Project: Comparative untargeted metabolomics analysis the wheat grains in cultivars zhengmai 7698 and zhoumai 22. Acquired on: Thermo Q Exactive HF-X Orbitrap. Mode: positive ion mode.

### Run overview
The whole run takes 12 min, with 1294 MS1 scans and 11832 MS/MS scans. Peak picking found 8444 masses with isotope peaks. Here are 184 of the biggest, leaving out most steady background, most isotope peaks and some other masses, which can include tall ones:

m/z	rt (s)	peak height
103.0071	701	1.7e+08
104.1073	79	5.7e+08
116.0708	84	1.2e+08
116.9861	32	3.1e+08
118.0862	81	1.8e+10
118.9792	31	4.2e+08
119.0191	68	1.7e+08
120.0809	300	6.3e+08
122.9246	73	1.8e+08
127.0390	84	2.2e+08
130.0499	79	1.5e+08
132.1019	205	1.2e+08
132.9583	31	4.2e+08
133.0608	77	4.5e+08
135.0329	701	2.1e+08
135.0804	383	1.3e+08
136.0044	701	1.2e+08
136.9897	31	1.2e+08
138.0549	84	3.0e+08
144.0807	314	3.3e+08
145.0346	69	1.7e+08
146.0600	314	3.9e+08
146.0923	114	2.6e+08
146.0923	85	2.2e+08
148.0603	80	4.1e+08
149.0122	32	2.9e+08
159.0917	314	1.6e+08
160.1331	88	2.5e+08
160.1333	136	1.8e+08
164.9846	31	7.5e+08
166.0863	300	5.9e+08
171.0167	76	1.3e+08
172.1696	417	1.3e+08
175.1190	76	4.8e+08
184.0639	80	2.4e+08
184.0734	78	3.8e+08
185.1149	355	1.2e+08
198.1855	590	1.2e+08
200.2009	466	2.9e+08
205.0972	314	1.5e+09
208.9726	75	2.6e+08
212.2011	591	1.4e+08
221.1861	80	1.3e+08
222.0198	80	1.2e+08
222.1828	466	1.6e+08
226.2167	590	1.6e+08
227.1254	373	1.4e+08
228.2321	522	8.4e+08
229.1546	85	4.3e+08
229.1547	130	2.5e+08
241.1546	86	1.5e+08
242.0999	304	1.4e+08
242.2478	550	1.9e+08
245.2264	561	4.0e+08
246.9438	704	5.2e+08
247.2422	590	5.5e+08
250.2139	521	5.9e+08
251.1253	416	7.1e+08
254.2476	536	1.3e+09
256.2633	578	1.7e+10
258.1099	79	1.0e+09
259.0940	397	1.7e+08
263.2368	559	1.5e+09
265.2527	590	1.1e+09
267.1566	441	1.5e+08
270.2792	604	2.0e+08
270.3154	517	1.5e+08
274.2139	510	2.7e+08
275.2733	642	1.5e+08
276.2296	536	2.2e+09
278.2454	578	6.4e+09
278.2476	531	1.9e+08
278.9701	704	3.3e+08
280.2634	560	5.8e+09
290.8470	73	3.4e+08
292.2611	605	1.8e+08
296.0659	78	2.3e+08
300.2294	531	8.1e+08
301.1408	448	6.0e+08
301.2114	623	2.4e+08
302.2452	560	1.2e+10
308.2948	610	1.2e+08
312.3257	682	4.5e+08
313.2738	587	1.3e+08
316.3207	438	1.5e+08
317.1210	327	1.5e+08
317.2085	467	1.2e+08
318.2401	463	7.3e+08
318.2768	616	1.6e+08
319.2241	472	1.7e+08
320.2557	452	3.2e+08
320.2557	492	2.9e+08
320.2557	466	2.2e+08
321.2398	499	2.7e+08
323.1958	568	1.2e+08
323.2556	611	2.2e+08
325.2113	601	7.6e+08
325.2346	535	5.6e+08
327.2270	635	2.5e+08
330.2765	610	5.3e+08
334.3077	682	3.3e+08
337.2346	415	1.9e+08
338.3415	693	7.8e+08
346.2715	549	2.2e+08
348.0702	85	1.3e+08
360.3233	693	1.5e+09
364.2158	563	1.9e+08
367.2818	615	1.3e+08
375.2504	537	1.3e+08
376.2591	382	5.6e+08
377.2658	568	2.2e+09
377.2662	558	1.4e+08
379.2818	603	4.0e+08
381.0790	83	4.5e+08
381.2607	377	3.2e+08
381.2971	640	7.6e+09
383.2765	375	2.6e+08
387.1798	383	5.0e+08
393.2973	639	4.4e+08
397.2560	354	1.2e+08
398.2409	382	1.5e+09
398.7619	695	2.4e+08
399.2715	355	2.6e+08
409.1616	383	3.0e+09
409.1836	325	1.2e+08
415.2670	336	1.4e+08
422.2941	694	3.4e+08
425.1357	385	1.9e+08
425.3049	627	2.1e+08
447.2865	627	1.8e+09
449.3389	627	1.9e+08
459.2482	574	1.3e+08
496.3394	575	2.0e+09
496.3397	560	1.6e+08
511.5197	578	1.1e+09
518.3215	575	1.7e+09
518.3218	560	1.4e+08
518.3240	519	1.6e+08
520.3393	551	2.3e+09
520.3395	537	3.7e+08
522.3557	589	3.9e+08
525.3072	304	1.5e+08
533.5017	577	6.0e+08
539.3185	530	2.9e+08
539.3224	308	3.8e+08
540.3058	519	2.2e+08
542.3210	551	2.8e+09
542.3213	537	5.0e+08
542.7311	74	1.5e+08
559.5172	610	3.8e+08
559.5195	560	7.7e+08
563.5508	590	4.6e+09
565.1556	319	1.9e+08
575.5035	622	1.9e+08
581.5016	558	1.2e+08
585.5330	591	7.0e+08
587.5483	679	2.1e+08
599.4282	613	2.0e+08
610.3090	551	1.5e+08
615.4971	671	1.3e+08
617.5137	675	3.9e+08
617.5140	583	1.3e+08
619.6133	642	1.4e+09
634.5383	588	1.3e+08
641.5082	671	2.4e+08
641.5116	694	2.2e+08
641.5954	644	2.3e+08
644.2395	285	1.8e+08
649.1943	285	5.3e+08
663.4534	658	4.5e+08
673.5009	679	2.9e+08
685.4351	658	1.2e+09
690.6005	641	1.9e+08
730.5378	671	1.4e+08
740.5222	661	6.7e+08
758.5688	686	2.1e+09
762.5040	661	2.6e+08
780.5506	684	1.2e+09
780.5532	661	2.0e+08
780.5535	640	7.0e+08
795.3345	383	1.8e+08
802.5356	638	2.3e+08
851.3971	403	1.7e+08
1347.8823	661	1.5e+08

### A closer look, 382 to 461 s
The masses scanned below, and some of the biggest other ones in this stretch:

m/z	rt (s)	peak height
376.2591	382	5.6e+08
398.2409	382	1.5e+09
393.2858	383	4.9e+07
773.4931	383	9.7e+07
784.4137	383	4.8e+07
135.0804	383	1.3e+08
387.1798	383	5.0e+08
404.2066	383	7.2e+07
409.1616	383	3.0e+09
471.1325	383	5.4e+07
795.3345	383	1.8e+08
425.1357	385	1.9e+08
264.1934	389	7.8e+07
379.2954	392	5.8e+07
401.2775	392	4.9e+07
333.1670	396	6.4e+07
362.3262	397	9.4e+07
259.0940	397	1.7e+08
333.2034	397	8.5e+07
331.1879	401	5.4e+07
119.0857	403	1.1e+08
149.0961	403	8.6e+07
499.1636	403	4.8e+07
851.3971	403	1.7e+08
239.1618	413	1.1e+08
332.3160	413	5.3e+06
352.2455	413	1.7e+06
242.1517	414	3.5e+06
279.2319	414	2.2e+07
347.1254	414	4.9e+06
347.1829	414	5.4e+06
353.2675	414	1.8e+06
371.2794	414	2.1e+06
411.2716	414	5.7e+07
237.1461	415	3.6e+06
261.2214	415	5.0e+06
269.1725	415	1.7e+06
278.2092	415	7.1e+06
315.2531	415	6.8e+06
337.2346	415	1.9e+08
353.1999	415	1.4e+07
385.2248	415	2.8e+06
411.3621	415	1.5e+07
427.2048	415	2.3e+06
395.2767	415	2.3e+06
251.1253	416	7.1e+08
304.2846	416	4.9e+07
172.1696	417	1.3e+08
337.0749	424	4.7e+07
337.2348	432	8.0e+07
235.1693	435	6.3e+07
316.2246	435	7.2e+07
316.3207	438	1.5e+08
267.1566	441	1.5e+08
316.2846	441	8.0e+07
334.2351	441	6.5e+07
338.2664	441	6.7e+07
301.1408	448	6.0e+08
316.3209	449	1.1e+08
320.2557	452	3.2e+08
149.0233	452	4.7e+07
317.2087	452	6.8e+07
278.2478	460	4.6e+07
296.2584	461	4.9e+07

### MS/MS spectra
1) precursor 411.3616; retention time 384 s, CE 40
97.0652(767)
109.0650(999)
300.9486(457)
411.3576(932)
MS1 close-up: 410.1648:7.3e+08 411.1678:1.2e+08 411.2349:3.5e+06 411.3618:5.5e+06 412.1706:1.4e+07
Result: Tentative composition C29H47O+. The spectrum may be mixed.
Structure candidates for C29H46O [M+H]+, most likely first: 28% Stigmasta-4,22-dien-3-one, CCC(C=CC(C)C1CCC2C3CCC4=CC(=O)CCC4(C)C3CCC12C)C(C)C | 3% CCC(=CCC(C)C)C(C)C1CCC2C3CCC4=CC(=O)CCC4(C)C3CCC12C | 3% C=C(CCC(C)C1CCC2C3CCC4=CC(=O)CCC4(C)C3CCC12C)C(C)(C)C | 66% none of these
Fragment ions: 97.0652 C6H9O+ | 109.0650 C7H9O+

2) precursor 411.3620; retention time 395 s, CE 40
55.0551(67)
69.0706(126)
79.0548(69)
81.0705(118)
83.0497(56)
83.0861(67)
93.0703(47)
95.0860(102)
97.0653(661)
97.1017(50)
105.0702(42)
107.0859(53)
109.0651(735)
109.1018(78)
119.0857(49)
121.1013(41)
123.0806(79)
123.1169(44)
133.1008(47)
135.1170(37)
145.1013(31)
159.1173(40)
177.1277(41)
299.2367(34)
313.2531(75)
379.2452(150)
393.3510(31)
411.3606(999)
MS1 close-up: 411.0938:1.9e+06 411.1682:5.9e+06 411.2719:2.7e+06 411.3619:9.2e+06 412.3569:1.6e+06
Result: Ranked ion formulas (unconfirmed): C29H47O+, score 0.95. Assuming C29H47O+: assigned ions: 313.2531 C22H33O+, 299.2367 C21H31O+, 177.1277 C12H17O+, 159.1173 C12H15+, 145.1013 C11H13+, 135.1170 C10H15+, 133.1008 C10H13+, 123.1169 C9H15+, 123.0806 C8H11O+, 121.1013 C9H13+, 119.0857 C9H11+, 109.1018 C8H13+, 109.0651 C7H9O+, 107.0859 C8H11+, 105.0702 C8H9+, 97.1017 C7H13+, 97.0653 C6H9O+, 95.0860 C7H11+, 93.0703 C7H9+, 83.0861 C6H11+, 83.0497 C5H7O+, 81.0705 C6H9+, 79.0548 C6H7+, 69.0706 C5H9+, 55.0551 C4H7+. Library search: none. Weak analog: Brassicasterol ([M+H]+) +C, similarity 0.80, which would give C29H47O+. The spectrum may be mixed.

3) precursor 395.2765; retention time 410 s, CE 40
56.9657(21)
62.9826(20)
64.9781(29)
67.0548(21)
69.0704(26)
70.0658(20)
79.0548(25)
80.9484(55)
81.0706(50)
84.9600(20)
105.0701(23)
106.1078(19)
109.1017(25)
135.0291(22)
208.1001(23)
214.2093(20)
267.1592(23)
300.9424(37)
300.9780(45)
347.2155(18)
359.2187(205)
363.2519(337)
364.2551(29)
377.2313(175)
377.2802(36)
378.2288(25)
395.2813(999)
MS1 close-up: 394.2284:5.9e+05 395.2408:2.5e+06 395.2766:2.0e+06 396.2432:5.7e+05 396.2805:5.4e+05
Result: Mass differences fit CH4O to 363.2519. Fragments with one fitting formula: 109.1017 C8H13+, 105.0701 C8H9+, 81.0706 C6H9+, 79.0548 C6H7+, 70.0658 C4H8N+, 69.0704 C5H9+, 67.0548 C5H7+. Formula: undetermined. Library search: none. The spectrum may be mixed.

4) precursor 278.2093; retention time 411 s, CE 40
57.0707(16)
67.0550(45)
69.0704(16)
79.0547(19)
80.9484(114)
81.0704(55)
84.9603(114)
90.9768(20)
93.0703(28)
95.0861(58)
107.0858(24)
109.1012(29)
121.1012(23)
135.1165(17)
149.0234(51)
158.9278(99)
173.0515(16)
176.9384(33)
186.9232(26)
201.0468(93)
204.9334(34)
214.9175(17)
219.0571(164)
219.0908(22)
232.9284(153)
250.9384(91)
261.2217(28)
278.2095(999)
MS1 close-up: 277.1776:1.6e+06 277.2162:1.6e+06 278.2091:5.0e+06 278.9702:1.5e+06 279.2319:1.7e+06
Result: Fragments with one fitting formula: 135.1165 C10H15+, 109.1012 C8H13+, 95.0861 C7H11+, 81.0704 C6H9+, 69.0704 C5H9+, 67.0550 C5H7+, 57.0707 C4H9+. Formula: undetermined. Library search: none.

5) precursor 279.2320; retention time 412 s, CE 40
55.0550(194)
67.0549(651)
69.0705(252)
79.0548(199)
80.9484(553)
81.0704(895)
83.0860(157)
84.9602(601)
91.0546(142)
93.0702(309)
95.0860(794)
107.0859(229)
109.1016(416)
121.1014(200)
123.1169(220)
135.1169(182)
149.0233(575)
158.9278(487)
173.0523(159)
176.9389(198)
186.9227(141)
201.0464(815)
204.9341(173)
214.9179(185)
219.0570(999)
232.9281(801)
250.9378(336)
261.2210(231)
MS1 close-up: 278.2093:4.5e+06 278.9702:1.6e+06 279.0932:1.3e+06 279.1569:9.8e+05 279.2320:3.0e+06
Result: Ion formula C18H31O2+; adduct and structure open. The spectrum may be mixed.

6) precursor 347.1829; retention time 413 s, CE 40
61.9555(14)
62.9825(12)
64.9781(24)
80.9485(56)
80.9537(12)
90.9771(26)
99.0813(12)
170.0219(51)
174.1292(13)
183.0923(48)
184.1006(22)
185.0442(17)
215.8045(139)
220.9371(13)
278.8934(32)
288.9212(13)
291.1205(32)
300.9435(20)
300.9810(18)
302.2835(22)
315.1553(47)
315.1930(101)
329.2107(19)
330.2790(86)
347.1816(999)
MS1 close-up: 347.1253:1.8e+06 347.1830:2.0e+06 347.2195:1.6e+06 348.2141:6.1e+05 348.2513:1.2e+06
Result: Fragments with one fitting formula: 99.0813 C6H11O+. Formula: undetermined. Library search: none. The spectrum may be mixed.

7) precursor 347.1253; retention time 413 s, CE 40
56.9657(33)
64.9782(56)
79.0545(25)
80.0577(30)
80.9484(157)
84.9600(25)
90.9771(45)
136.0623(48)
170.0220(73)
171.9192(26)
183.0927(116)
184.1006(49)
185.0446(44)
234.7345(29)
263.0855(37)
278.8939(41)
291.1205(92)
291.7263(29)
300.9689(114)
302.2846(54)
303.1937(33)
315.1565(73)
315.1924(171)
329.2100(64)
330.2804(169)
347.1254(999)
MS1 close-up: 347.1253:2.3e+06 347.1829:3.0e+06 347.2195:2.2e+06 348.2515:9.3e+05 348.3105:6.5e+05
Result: Fragments with one fitting formula: 136.0623 C5H6N5+, 79.0545 C6H7+. Formula: undetermined. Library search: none. The spectrum may be mixed.

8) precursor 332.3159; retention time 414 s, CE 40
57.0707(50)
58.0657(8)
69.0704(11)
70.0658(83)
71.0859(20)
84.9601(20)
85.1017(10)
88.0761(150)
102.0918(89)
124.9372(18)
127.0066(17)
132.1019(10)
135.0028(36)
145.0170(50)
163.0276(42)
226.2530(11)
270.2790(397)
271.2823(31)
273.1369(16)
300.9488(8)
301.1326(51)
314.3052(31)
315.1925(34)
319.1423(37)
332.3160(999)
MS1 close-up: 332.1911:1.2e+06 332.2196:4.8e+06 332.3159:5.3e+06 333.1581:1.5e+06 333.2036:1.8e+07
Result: Likely formula C19H41NO3 ([M+H]+, ion C19H42NO3+). The spectrum may be mixed.
Structure candidates for C19H41NO3 [M+H]+, most likely first: 20% CCCCCCCCCCCCCN(CCO)CCOCCO (in silico) | 80% none of these
Fragment ions: 57.0707 C4H9+ | 70.0658 C4H8N+ | 71.0859 C5H11+ | 88.0761 C4H10NO+ | 102.0918 C5H12NO+ | 270.2790 C17H36NO+ (loss of C2H6O2) | 314.3052 C19H40NO2+ (loss of H2O) | 332.3160 precursor

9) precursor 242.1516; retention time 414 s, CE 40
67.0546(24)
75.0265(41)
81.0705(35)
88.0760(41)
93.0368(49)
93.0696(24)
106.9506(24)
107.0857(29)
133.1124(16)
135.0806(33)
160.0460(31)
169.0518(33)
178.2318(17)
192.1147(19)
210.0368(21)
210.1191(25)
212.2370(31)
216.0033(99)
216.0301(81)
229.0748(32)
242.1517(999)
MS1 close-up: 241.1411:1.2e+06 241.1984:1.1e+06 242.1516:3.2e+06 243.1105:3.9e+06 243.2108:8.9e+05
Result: Fragments with one fitting formula: 135.0806 C9H11O+, 107.0857 C8H11+, 93.0696 C7H9+, 88.0760 C4H10NO+, 81.0705 C6H9+, 67.0546 C5H7+. Formula: undetermined. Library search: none.

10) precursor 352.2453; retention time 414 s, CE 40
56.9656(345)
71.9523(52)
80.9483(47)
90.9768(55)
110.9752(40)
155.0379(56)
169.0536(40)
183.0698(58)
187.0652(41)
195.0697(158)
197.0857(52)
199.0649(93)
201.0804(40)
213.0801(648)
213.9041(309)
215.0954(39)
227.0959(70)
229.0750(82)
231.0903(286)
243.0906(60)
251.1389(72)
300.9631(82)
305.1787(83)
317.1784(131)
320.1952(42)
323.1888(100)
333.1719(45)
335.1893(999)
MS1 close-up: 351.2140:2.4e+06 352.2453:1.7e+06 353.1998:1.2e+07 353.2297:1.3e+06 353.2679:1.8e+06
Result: Tentative composition C18H35NNaO4+. This ion alone may not settle the call. Much of the strong signal is not assigned to this ion.

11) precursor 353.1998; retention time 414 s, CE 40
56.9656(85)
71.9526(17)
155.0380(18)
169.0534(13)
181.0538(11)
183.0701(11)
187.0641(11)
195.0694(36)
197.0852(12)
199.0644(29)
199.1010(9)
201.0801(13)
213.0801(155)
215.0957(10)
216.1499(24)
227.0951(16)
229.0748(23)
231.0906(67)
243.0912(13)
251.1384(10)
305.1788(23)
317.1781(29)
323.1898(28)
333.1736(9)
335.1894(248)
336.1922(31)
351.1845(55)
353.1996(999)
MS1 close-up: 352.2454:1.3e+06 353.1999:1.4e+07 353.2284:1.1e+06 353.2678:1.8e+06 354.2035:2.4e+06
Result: Reads as calcium adduct ion (CaC18H33O4+).

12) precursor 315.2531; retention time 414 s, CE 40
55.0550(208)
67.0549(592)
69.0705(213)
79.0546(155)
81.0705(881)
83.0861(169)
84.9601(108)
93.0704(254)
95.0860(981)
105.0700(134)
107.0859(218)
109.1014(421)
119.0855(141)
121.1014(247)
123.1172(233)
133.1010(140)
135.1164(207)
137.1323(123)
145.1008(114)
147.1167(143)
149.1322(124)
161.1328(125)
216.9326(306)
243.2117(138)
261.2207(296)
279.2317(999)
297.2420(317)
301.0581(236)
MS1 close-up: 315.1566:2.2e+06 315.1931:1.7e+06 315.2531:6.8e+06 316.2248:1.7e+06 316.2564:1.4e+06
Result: A weak lead: FA 18:1;O2, C18H34O4, [M+H]+.
Fragment ions: 55.0550 C4H7+ | 67.0549 C5H7+ | 69.0705 C5H9+ | 79.0546 C6H7+ | 81.0705 C6H9+ | 83.0861 C6H11+ | 93.0704 C7H9+ | 95.0860 C7H11+ | 105.0700 C8H9+ | 107.0859 C8H11+ | 109.1014 C8H13+ | 119.0855 C9H11+ | 121.1014 C9H13+ | 123.1172 C9H15+ | 133.1010 C10H13+ | 135.1164 C10H15+ | 137.1323 C10H17+ | 145.1008 C11H13+ | 147.1167 C11H15+ | 149.1322 C11H17+ | 161.1328 C12H17+ | 243.2117 C18H27+ | 279.2317 C18H31O2+ (loss of 2 H2O) | 297.2420 C18H33O3+ (loss of H2O)

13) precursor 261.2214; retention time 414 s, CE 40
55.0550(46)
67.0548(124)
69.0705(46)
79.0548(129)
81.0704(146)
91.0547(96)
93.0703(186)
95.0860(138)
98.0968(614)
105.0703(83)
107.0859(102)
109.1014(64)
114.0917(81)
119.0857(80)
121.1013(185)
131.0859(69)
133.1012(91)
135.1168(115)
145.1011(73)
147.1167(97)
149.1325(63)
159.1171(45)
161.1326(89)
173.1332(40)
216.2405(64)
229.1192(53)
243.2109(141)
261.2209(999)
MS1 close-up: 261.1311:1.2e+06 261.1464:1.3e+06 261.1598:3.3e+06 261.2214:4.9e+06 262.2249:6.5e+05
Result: Ion formula C18H29O+; adduct and structure open. The spectrum may be mixed.
Fragment ions: 55.0550 C4H7+ | 67.0548 C5H7+ | 69.0705 C5H9+ | 79.0548 C6H7+ | 81.0704 C6H9+ | 91.0547 C7H7+ | 93.0703 C7H9+ | 95.0860 C7H11+ | 105.0703 C8H9+ | 107.0859 C8H11+ | 109.1014 C8H13+ | 119.0857 C9H11+ | 121.1013 C9H13+ | 131.0859 C10H11+ | 133.1012 C10H13+ | 135.1168 C10H15+ | 145.1011 C11H13+ | 147.1167 C11H15+ | 149.1325 C11H17+ | 159.1171 C12H15+ | 161.1326 C12H17+ | 173.1332 C13H17+ (loss of C5H12O) | 243.2109 C18H27+ (loss of H2O) | 261.2209 precursor

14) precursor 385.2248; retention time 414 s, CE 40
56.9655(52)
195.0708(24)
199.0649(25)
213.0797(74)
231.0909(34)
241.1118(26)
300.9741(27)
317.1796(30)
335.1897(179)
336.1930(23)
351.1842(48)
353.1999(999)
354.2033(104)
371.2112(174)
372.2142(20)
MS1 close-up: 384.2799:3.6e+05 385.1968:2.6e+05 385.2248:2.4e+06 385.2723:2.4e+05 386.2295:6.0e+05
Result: Mass differences fit CH4O to 353.1999. Ranked ion formulas (unconfirmed): C20H34ClN2O3+, score 0.32. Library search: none.

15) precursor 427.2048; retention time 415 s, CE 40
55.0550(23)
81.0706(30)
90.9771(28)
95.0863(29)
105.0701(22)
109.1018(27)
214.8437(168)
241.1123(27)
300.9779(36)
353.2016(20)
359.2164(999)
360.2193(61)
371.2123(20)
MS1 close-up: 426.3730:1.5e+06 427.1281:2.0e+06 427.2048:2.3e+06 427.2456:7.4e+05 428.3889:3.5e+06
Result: Formula: undetermined. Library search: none. The spectrum may be mixed.

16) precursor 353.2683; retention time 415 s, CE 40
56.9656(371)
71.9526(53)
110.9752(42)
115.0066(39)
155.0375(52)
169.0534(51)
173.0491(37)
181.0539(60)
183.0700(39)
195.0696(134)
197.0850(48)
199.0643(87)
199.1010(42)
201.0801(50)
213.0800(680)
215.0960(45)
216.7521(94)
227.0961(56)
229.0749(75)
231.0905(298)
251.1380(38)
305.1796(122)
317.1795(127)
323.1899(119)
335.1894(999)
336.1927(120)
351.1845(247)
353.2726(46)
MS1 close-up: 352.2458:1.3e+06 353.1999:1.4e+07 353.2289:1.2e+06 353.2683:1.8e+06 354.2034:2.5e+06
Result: Tentative composition C21H37O4+. This ion alone may not settle the call. The spectrum may be mixed.

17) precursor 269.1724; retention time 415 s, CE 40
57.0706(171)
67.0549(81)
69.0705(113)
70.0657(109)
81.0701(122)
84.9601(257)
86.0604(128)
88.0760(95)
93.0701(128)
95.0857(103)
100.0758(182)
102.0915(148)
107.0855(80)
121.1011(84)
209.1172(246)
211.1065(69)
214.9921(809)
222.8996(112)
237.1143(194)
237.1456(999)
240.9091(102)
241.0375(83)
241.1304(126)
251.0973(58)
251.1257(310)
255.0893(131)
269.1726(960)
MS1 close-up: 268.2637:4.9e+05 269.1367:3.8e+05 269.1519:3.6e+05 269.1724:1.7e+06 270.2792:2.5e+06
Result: Mass differences fit CH4O to 237.1456. Fragments with one fitting formula: 102.0915 C5H12NO+, 88.0760 C4H10NO+, 70.0657 C4H8N+, 69.0705 C5H9+, 67.0549 C5H7+, 57.0706 C4H9+. Formula: undetermined. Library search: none. The spectrum may be mixed.

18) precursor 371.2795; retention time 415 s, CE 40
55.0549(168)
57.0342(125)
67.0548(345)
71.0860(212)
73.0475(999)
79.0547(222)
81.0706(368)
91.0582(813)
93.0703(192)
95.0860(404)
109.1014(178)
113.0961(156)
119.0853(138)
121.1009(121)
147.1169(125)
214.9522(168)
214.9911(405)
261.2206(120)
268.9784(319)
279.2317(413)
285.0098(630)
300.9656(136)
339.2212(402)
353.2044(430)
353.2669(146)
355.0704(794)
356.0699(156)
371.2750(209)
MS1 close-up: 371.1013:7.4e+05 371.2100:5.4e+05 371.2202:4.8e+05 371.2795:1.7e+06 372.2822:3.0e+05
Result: Ion formula C21H39O5+; adduct and structure open. The spectrum may be mixed.

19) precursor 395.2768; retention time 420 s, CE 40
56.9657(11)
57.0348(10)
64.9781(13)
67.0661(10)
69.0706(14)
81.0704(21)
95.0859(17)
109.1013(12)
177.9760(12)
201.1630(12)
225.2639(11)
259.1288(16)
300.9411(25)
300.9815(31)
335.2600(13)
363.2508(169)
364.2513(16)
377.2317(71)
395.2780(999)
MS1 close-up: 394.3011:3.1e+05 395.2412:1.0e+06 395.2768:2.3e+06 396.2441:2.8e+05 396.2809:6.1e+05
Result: Tentative composition C21H40NaO5+.
Fragment ions: 69.0706 C5H9+ | 81.0704 C6H9+ | 95.0859 C7H11+ | 109.1013 C8H13+ | 335.2600 C21H35O3+ | 363.2508 C20H36NaO4+ (loss of CH4O) | 395.2780 precursor

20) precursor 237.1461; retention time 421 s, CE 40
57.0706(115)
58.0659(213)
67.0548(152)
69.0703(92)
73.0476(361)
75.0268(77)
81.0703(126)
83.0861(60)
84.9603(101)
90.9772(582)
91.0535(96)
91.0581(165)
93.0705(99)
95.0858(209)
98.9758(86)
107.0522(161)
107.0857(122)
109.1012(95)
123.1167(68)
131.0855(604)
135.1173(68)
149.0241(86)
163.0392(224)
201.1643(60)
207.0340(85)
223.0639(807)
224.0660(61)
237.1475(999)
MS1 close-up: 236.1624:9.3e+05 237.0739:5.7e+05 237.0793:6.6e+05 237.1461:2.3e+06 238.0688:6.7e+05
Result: Tentative composition C12H22NaO3+. The spectrum may be mixed.

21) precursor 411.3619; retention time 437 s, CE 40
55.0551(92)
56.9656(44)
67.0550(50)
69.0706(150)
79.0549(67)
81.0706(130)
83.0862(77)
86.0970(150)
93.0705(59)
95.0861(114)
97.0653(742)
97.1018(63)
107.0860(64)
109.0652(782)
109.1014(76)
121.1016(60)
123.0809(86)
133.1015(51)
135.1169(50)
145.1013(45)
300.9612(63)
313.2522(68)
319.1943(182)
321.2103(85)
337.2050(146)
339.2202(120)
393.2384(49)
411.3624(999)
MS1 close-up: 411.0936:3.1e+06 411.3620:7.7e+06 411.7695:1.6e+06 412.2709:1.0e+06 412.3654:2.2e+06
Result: Fragments with one fitting formula: 145.1013 C11H13+, 135.1169 C10H15+, 133.1015 C10H13+, 123.0809 C8H11O+, 121.1016 C9H13+, 109.1014 C8H13+, 109.0652 C7H9O+, 107.0860 C8H11+, 97.1018 C7H13+, 97.0653 C6H9O+, 95.0861 C7H11+, 93.0705 C7H9+, 86.0970 C5H12N+, 83.0862 C6H11+, 81.0706 C6H9+, 79.0549 C6H7+, 69.0706 C5H9+, 67.0550 C5H7+, 55.0551 C4H7+. Formula: undetermined. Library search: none.

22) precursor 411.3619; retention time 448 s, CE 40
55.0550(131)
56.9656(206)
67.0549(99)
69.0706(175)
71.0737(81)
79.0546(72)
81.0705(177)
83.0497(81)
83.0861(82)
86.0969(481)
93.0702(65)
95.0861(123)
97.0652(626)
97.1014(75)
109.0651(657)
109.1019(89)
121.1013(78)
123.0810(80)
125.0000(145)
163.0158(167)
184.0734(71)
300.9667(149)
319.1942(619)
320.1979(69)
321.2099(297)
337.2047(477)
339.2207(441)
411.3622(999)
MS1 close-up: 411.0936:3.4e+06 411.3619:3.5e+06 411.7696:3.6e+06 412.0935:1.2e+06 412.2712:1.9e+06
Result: Fragments with one fitting formula: 123.0810 C8H11O+, 121.1013 C9H13+, 109.1019 C8H13+, 109.0651 C7H9O+, 97.1014 C7H13+, 97.0652 C6H9O+, 95.0861 C7H11+, 93.0702 C7H9+, 86.0969 C5H12N+, 83.0861 C6H11+, 83.0497 C5H7O+, 81.0705 C6H9+, 79.0546 C6H7+, 69.0706 C5H9+, 67.0549 C5H7+, 55.0550 C4H7+. Formula: undetermined. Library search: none. The spectrum may be mixed.

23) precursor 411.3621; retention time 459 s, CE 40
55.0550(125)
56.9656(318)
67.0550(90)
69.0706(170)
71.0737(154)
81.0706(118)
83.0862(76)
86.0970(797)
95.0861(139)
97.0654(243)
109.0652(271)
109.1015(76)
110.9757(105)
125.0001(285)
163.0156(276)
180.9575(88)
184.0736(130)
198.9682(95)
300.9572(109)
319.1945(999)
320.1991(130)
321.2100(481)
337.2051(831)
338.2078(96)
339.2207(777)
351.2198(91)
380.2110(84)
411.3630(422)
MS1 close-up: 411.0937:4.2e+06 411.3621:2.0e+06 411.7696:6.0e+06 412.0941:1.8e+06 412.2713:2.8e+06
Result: Fragments with one fitting formula: 109.1015 C8H13+, 109.0652 C7H9O+, 97.0654 C6H9O+, 95.0861 C7H11+, 86.0970 C5H12N+, 83.0862 C6H11+, 81.0706 C6H9+, 69.0706 C5H9+, 67.0550 C5H7+, 55.0550 C4H7+. Formula: undetermined. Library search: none. The spectrum may be mixed.

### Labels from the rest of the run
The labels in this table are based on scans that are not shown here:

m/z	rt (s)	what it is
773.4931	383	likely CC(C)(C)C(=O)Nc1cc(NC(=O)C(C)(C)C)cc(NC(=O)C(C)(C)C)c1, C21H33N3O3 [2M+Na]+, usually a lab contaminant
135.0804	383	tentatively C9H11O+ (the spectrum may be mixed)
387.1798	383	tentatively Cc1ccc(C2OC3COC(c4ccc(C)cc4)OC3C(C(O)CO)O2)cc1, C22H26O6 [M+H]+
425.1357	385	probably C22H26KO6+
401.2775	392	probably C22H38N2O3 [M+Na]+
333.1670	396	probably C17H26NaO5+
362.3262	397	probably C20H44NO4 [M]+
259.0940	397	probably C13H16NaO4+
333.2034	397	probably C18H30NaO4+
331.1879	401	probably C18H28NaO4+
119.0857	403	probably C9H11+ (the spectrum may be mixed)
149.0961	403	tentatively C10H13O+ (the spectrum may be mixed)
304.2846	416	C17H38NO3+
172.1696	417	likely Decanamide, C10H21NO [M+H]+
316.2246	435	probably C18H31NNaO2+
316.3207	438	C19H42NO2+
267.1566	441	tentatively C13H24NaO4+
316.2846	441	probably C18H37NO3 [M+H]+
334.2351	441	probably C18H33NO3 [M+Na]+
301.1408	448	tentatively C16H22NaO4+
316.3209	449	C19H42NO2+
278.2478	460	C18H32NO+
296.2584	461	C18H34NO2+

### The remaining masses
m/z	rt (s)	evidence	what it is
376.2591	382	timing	probably [M+H]+ of the molecule that gives 773.4931 (C21H33N3O3), usually a lab contaminant
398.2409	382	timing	probably [M+Na]+ of the molecule that gives 773.4931 (C21H33N3O3), usually a lab contaminant
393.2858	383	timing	probably [M+NH4]+ of the molecule that gives 773.4931 (C21H33N3O3), usually a lab contaminant
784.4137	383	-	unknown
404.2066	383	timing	probably [M+NH4]+ of the molecule that gives 387.1798 (C22H26O6)
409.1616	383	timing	probably [M+Na]+ of the molecule that gives 387.1798 (C22H26O6)
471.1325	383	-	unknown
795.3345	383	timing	probably [2M+Na]+ of the molecule that gives 387.1798 (C22H26O6)
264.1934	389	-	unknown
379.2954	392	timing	probably [M+H]+ of the molecule that gives 401.2775 (C22H38N2O3)
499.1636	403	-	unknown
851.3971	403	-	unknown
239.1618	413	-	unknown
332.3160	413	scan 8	probably C19H41NO3 [M+H]+ (the spectrum may be mixed)
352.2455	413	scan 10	tentatively C18H35NNaO4+ (the spectrum may be mixed)
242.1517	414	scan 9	unknown
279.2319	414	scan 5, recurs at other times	probably C18H31O2+ (the spectrum may be mixed) (perhaps background, or a peak's tail)
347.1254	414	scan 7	unknown
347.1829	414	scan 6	unknown
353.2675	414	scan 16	tentatively C21H37O4+ (the spectrum may be mixed)
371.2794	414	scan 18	probably C21H39O5+ (the spectrum may be mixed)
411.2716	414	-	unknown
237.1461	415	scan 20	tentatively C12H22NaO3+ (the spectrum may be mixed)
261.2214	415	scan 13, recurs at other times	C18H29O+ (the spectrum may be mixed) (perhaps background, or a peak's tail)
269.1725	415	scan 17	unknown
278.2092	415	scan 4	unknown
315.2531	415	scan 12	tentatively FA 18:1;O2, C18H34O4 [M+H]+
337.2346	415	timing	probably [M+Na]+ of the molecule that gives 315.2531 (tentatively FA 18:1;O2)
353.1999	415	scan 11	probably a calcium adduct ion
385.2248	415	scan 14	unknown
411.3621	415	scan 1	tentatively C29H47O+ (the spectrum may be mixed)
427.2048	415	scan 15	unknown
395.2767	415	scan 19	tentatively C21H40NaO5+
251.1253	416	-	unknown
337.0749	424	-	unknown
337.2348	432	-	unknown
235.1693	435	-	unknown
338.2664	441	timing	probably [M+Na]+ of the molecule that gives 316.2846 (C18H37NO3)
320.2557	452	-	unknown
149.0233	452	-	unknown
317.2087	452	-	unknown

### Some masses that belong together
- At 383 s, 4 masses probably come from one molecule, likely CC(C)(C)C(=O)Nc1cc(NC(=O)C(C)(C)C)cc(NC(=O)C(C)(C)C)c1 (C21H33N3O3), usually a lab contaminant: 773.4931 [2M+Na]+, 376.2591 [M+H]+, 398.2409 [M+Na]+ and 393.2858 [M+NH4]+.
- At 383 s, 4 masses probably come from one molecule, tentatively Cc1ccc(C2OC3COC(c4ccc(C)cc4)OC3C(C(O)CO)O2)cc1 (C22H26O6): 387.1798 [M+H]+, 409.1616 [M+Na]+, 404.2066 [M+NH4]+ and 795.3345 [2M+Na]+.
- At 392 s, 2 masses probably come from one molecule, C22H38N2O3: 401.2775 [M+Na]+ and 379.2954 [M+H]+.
- At 415 s, 2 masses probably come from one molecule, tentatively FA 18:1;O2 (C18H34O4): 315.2531 [M+H]+ and 337.2346 [M+Na]+.
- At 441 s, 2 masses probably come from one molecule, C18H37NO3: 316.2846 [M+H]+ and 338.2664 [M+Na]+.